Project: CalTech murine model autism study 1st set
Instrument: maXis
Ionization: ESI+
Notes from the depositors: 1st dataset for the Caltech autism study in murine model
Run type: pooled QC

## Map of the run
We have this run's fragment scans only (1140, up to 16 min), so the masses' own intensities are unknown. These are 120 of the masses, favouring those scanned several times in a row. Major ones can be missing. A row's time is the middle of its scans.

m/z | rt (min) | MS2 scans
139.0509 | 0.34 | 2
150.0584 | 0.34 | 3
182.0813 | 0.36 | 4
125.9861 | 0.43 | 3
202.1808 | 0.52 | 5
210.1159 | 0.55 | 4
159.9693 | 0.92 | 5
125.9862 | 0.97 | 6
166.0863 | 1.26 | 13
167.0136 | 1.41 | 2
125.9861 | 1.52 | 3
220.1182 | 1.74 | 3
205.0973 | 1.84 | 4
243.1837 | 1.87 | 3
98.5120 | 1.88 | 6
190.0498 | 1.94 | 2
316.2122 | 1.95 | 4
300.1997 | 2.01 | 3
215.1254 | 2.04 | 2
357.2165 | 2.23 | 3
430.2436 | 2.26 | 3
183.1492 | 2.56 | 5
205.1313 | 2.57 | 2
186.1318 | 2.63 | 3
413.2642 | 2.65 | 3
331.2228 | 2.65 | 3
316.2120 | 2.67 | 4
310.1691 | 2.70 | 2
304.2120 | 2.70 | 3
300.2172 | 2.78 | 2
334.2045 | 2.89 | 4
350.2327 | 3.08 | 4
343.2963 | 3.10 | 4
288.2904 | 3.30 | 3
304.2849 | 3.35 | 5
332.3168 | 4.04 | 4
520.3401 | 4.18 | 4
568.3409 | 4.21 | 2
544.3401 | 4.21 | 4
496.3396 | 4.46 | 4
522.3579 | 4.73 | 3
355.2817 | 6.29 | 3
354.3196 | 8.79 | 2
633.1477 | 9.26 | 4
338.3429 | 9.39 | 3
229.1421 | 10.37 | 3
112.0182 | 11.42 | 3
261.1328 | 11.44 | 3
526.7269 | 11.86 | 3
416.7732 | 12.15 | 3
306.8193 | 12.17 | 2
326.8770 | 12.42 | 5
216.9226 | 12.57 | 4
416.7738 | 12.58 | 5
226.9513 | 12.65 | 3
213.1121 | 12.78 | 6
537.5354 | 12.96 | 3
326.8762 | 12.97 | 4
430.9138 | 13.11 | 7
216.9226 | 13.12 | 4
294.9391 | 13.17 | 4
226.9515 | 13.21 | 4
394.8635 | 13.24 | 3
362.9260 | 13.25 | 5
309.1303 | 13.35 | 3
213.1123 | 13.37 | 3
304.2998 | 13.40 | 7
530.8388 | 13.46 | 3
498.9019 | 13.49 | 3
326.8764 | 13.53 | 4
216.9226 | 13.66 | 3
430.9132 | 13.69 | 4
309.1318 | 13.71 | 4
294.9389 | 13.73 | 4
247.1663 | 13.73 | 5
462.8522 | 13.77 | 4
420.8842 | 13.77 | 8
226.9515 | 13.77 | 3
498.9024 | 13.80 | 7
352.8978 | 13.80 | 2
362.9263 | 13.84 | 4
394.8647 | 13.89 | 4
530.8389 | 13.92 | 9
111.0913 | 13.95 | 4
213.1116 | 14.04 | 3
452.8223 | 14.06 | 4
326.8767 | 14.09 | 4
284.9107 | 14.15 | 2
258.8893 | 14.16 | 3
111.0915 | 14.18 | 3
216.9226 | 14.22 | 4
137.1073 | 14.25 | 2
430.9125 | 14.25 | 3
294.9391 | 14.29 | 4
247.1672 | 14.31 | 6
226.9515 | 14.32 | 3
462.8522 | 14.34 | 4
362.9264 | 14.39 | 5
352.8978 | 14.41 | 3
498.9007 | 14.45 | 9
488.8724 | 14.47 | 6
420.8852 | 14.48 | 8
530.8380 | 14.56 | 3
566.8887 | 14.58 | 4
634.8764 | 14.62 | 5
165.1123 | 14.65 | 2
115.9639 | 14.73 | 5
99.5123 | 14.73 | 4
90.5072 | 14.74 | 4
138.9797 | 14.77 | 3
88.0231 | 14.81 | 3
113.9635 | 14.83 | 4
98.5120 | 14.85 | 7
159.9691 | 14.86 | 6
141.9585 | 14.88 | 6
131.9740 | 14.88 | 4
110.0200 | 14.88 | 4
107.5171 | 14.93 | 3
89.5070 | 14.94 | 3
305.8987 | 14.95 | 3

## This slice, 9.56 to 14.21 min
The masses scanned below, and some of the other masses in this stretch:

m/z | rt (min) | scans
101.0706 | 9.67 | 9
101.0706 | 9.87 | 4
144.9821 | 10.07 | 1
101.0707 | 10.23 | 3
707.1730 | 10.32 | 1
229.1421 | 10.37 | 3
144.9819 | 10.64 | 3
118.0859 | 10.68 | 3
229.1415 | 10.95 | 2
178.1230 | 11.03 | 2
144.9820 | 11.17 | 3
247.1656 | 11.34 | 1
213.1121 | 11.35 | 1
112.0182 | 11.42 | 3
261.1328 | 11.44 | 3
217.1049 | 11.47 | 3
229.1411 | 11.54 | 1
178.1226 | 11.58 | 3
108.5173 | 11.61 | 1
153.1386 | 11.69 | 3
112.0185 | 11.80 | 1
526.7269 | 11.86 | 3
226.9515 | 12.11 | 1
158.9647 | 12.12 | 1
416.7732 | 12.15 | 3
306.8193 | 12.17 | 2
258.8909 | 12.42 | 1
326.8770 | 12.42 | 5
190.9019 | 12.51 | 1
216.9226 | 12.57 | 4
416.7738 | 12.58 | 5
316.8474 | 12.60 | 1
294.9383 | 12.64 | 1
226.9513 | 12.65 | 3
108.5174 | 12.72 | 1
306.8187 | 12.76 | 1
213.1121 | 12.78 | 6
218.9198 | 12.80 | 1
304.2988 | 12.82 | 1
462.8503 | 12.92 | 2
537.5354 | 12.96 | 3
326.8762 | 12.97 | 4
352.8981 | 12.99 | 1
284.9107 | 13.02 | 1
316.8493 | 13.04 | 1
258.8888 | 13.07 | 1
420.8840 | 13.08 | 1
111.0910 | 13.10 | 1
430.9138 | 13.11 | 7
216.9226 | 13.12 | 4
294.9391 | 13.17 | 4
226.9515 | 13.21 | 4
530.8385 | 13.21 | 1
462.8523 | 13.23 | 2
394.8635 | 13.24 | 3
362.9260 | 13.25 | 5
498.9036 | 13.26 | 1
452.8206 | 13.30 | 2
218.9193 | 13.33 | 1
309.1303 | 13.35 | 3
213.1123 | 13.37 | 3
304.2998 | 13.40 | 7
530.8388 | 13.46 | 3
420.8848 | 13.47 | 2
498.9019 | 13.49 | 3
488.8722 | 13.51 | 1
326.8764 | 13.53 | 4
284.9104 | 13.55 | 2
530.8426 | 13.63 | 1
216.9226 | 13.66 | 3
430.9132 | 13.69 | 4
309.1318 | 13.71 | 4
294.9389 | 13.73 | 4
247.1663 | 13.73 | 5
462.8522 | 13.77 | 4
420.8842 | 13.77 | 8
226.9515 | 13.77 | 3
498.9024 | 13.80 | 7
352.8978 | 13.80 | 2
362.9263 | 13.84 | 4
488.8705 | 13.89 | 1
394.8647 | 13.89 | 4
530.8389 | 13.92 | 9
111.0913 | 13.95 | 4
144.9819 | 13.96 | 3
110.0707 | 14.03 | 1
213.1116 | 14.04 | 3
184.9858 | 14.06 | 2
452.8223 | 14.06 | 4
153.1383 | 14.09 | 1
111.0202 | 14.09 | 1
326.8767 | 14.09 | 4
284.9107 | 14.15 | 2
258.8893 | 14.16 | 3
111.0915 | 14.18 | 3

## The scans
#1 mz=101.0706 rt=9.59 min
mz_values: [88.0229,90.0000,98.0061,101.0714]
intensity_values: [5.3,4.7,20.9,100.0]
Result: Composition C4H9N2O+; not identified further. This scan alone may not settle the call.

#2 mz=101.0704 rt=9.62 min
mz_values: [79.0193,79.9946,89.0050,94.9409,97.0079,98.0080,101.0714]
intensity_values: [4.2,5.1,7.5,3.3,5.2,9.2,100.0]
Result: Tentative composition C4H9N2O+. This scan alone may not settle the call.

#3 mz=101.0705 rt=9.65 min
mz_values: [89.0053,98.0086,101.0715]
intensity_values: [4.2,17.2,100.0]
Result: Tentative composition C4H9N2O+. This scan alone may not settle the call.

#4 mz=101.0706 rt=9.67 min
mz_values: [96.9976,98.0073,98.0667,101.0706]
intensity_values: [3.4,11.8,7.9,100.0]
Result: Ion C4H9N2O+, likely [M+H]+ of C4H8N2O; structure open.

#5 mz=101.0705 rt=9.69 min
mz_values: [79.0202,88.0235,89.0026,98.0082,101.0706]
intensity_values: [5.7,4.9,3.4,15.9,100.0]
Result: Composition C4H9N2O+; not identified further. This scan alone may not settle the call.

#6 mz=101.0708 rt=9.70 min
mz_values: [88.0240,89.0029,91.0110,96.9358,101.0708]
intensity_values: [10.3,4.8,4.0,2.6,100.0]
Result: Ion C4H9N2O+, likely [M+H]+ of C4H8N2O; structure open.

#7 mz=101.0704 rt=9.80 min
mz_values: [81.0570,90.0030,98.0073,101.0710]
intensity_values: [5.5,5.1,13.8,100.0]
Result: Tentative composition C4H9N2O+.

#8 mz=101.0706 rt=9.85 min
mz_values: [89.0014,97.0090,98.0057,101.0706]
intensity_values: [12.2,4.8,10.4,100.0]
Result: Composition C4H9N2O+; not identified further. This scan alone may not settle the call.

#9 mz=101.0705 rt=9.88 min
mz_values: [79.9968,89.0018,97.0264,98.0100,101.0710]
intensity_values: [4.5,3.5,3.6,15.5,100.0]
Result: Tentative composition C4H9N2O+.

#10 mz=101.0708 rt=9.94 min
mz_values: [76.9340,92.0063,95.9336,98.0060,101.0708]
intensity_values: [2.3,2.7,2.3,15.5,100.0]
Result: Ion C4H9N2O+, likely [M+H]+ of C4H8N2O; structure open.

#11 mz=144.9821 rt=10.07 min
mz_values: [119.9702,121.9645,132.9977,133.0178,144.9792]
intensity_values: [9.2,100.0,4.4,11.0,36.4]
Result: Tentative composition C2H7ClO3P+. This scan alone may not settle the call. Some main peaks are unassigned, so the spectrum may be mixed.

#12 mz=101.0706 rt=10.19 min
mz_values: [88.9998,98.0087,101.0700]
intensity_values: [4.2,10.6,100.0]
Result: Composition C4H9N2O+; not identified further. This scan alone may not settle the call.

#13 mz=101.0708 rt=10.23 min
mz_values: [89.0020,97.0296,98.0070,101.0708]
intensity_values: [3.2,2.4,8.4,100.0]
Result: Tentative composition C4H9N2O+. This scan alone may not settle the call.

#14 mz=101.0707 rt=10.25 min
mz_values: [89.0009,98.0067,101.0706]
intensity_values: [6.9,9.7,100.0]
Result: Tentative composition C4H9N2O+. This scan alone may not settle the call.

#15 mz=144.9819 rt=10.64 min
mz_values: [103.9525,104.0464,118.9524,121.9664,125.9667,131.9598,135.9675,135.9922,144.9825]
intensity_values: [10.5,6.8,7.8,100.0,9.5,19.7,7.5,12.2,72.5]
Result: Likely inorganic or metal-containing ion.

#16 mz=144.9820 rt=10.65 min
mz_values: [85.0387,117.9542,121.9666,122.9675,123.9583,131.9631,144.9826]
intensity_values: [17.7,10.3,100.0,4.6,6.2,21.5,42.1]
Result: Likely inorganic or metal-containing ion.

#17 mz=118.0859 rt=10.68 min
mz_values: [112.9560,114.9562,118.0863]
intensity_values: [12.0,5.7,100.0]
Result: Tentative composition C5H12NO2+. This scan alone may not settle the call.

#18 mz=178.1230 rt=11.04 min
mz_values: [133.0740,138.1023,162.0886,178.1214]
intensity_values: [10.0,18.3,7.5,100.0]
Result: Tentative composition C11H16NO+.

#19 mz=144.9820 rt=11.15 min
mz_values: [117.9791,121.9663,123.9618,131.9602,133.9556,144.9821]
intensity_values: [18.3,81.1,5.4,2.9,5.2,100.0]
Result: Likely inorganic or metal-containing ion.

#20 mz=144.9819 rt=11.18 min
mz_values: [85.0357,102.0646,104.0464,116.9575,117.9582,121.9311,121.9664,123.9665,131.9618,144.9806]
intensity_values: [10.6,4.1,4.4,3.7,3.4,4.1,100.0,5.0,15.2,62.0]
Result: Likely inorganic or metal-containing ion.

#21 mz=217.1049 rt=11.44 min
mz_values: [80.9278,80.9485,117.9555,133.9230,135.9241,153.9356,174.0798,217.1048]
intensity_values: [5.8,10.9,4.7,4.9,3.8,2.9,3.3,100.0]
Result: Likely inorganic or metal-containing ion. This scan alone may not settle the call.

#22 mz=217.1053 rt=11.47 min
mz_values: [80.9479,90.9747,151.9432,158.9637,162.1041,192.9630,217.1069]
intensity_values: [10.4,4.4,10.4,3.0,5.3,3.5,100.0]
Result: Likely inorganic or metal-containing ion. This scan alone may not settle the call.

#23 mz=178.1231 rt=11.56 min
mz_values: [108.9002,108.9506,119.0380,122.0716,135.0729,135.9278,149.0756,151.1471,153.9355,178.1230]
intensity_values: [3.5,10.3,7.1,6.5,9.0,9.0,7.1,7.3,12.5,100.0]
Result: Tentative composition C11H16NO+. This scan alone may not settle the call.

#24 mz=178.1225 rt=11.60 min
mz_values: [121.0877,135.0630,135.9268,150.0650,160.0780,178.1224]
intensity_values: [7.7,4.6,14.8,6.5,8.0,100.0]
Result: Ion C11H16NO+, likely [M+H]+ of C11H15NO; structure open.

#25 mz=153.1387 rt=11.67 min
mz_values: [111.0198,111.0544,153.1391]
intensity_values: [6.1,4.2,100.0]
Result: Tentative composition C9H17N2+. This scan alone may not settle the call.

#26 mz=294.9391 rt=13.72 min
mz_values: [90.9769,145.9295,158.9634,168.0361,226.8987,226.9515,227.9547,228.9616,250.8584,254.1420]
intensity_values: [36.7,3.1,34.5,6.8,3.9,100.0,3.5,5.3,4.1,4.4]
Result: Likely salt cluster ion.

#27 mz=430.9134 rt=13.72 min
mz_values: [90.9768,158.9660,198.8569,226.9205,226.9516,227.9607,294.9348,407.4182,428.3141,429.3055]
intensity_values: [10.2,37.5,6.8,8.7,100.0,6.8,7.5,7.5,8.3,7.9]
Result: Likely salt cluster ion. This scan alone may not settle the call.

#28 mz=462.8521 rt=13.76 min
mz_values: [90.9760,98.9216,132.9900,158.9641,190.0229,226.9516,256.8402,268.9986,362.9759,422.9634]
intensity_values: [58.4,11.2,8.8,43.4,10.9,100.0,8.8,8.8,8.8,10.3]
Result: Likely inorganic or metal-containing ion. This scan alone may not settle the call.

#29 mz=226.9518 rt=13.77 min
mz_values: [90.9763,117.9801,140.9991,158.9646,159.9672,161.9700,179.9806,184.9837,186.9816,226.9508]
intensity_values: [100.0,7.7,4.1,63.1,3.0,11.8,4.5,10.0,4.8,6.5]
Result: Likely salt cluster ion.

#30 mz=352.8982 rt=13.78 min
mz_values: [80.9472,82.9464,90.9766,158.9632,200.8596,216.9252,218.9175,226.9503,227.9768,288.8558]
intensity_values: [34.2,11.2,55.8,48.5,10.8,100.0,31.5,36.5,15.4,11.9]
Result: Likely inorganic or metal-containing ion.

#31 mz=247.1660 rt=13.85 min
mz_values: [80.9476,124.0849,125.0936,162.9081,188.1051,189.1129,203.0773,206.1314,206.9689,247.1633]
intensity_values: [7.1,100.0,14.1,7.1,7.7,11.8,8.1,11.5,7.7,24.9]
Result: Tentative composition C12H19N6+. This scan alone may not settle the call. Some main peaks are unassigned, so the spectrum may be mixed.

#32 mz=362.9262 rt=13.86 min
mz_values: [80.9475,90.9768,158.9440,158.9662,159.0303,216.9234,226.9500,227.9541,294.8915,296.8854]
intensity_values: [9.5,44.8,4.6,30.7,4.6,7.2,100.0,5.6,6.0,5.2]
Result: Likely salt cluster ion.

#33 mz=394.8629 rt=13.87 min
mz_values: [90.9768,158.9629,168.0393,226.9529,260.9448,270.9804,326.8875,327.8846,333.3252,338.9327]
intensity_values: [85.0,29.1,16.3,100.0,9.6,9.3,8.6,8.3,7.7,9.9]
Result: Likely inorganic or metal-containing ion. This scan alone may not settle the call.

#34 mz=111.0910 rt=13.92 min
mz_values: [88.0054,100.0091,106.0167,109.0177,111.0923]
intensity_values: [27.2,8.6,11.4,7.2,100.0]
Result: Tentative composition C6H11N2+. This scan alone may not settle the call.

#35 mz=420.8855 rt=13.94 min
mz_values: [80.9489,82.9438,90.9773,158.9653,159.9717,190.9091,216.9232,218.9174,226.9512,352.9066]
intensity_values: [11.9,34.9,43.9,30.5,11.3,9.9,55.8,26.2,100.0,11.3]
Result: Likely inorganic or metal-containing ion. This scan alone may not settle the call.

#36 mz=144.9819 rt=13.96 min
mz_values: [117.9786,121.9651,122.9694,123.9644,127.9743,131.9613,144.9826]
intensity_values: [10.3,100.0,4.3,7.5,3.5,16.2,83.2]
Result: Likely inorganic or metal-containing ion.

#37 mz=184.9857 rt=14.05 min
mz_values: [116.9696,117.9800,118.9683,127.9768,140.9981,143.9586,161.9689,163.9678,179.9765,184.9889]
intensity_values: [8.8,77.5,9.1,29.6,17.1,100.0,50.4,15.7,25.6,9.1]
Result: Likely inorganic or metal-containing ion.

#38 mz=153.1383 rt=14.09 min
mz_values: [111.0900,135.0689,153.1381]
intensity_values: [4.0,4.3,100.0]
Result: Tentative composition C9H17N2+. This scan alone may not settle the call.

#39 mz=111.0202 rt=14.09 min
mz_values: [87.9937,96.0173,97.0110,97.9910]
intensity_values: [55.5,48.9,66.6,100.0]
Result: Tentative composition C2H8O3P+.

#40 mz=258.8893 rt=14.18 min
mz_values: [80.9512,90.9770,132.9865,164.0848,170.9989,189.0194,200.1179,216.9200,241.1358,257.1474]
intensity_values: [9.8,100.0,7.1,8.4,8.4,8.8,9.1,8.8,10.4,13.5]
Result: Reads as salt cluster ion (CH5O4Cl2Na3K+). This scan alone may not settle the call.

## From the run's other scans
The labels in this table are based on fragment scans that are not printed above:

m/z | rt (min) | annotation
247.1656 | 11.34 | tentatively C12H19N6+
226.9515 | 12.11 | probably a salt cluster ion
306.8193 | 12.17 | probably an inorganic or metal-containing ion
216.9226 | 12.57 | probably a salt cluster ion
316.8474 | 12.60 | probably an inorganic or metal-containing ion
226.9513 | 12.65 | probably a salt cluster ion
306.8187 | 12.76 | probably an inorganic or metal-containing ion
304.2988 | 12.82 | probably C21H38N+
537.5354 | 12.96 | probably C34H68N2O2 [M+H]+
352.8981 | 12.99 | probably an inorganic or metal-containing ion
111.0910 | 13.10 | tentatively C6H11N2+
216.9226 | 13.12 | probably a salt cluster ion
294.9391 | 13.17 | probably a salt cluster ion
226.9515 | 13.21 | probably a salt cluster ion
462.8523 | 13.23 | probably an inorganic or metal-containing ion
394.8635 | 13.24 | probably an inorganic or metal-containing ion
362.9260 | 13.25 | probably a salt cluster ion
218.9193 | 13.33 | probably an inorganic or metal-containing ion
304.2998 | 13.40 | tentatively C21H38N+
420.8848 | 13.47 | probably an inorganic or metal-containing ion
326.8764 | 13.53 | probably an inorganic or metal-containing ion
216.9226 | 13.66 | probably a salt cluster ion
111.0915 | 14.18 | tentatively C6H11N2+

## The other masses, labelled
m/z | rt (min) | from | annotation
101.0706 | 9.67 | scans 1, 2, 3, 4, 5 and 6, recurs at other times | probably C4H8N2O [M+H]+ (perhaps background, or a peak's tail)
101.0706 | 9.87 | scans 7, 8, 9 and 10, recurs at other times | probably C4H8N2O [M+H]+ (perhaps background, or a peak's tail)
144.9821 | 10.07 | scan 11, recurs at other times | tentatively C2H7ClO3P+ (the spectrum may be mixed) (perhaps background, or a peak's tail)
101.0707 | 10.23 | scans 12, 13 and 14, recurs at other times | probably C4H9N2O+ (perhaps background, or a peak's tail)
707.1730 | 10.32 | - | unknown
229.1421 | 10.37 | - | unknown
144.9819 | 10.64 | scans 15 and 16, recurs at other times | probably an inorganic or metal-containing ion (perhaps background, or a peak's tail)
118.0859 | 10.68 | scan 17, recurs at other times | tentatively C5H12NO2+ (perhaps background, or a peak's tail)
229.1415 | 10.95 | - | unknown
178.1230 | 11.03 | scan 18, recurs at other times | tentatively C11H16NO+ (perhaps background, or a peak's tail)
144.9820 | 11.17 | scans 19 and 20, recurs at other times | probably an inorganic or metal-containing ion (perhaps background, or a peak's tail)
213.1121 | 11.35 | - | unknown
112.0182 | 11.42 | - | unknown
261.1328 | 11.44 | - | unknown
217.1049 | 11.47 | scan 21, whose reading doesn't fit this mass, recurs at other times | unknown (perhaps background, or a peak's tail)
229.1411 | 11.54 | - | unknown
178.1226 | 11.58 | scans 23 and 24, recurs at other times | probably C11H15NO [M+H]+ (perhaps background, or a peak's tail)
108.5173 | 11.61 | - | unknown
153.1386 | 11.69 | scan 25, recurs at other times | tentatively C9H17N2+ (perhaps background, or a peak's tail)
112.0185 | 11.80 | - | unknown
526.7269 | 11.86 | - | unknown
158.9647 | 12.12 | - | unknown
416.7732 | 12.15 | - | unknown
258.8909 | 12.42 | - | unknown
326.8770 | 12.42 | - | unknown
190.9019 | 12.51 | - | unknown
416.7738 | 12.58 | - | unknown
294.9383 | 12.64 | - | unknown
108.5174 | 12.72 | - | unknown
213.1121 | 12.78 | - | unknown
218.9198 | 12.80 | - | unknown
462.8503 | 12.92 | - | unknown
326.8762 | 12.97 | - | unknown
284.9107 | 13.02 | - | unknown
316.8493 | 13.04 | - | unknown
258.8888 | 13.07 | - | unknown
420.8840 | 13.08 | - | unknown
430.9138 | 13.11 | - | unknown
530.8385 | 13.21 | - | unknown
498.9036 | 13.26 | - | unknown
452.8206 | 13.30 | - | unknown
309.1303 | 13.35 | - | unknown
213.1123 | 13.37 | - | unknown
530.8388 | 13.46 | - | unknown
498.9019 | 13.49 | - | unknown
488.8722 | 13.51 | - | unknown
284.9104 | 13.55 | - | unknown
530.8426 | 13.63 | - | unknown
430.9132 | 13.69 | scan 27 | probably a salt cluster ion
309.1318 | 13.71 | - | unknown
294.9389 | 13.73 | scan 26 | probably a salt cluster ion
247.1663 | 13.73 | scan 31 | tentatively C12H19N6+ (the spectrum may be mixed)
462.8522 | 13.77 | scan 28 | probably an inorganic or metal-containing ion
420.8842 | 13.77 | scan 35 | probably an inorganic or metal-containing ion
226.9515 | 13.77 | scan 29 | probably a salt cluster ion
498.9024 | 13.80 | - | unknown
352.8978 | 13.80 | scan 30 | probably an inorganic or metal-containing ion
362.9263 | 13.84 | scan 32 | probably a salt cluster ion
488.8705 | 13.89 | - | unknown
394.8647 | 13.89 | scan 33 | probably an inorganic or metal-containing ion
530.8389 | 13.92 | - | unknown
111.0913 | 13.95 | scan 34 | tentatively C6H11N2+
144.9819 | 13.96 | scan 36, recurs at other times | probably an inorganic or metal-containing ion (perhaps background, or a peak's tail)
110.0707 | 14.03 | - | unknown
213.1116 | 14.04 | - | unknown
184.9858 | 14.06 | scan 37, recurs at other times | probably an inorganic or metal-containing ion (perhaps background, or a peak's tail)
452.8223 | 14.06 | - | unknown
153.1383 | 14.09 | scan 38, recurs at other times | tentatively C9H17N2+ (perhaps background, or a peak's tail)
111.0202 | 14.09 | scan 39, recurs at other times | tentatively C2H8O3P+ (perhaps background, or a peak's tail)
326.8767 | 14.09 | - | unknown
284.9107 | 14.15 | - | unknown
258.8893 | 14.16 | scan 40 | probably a salt cluster ion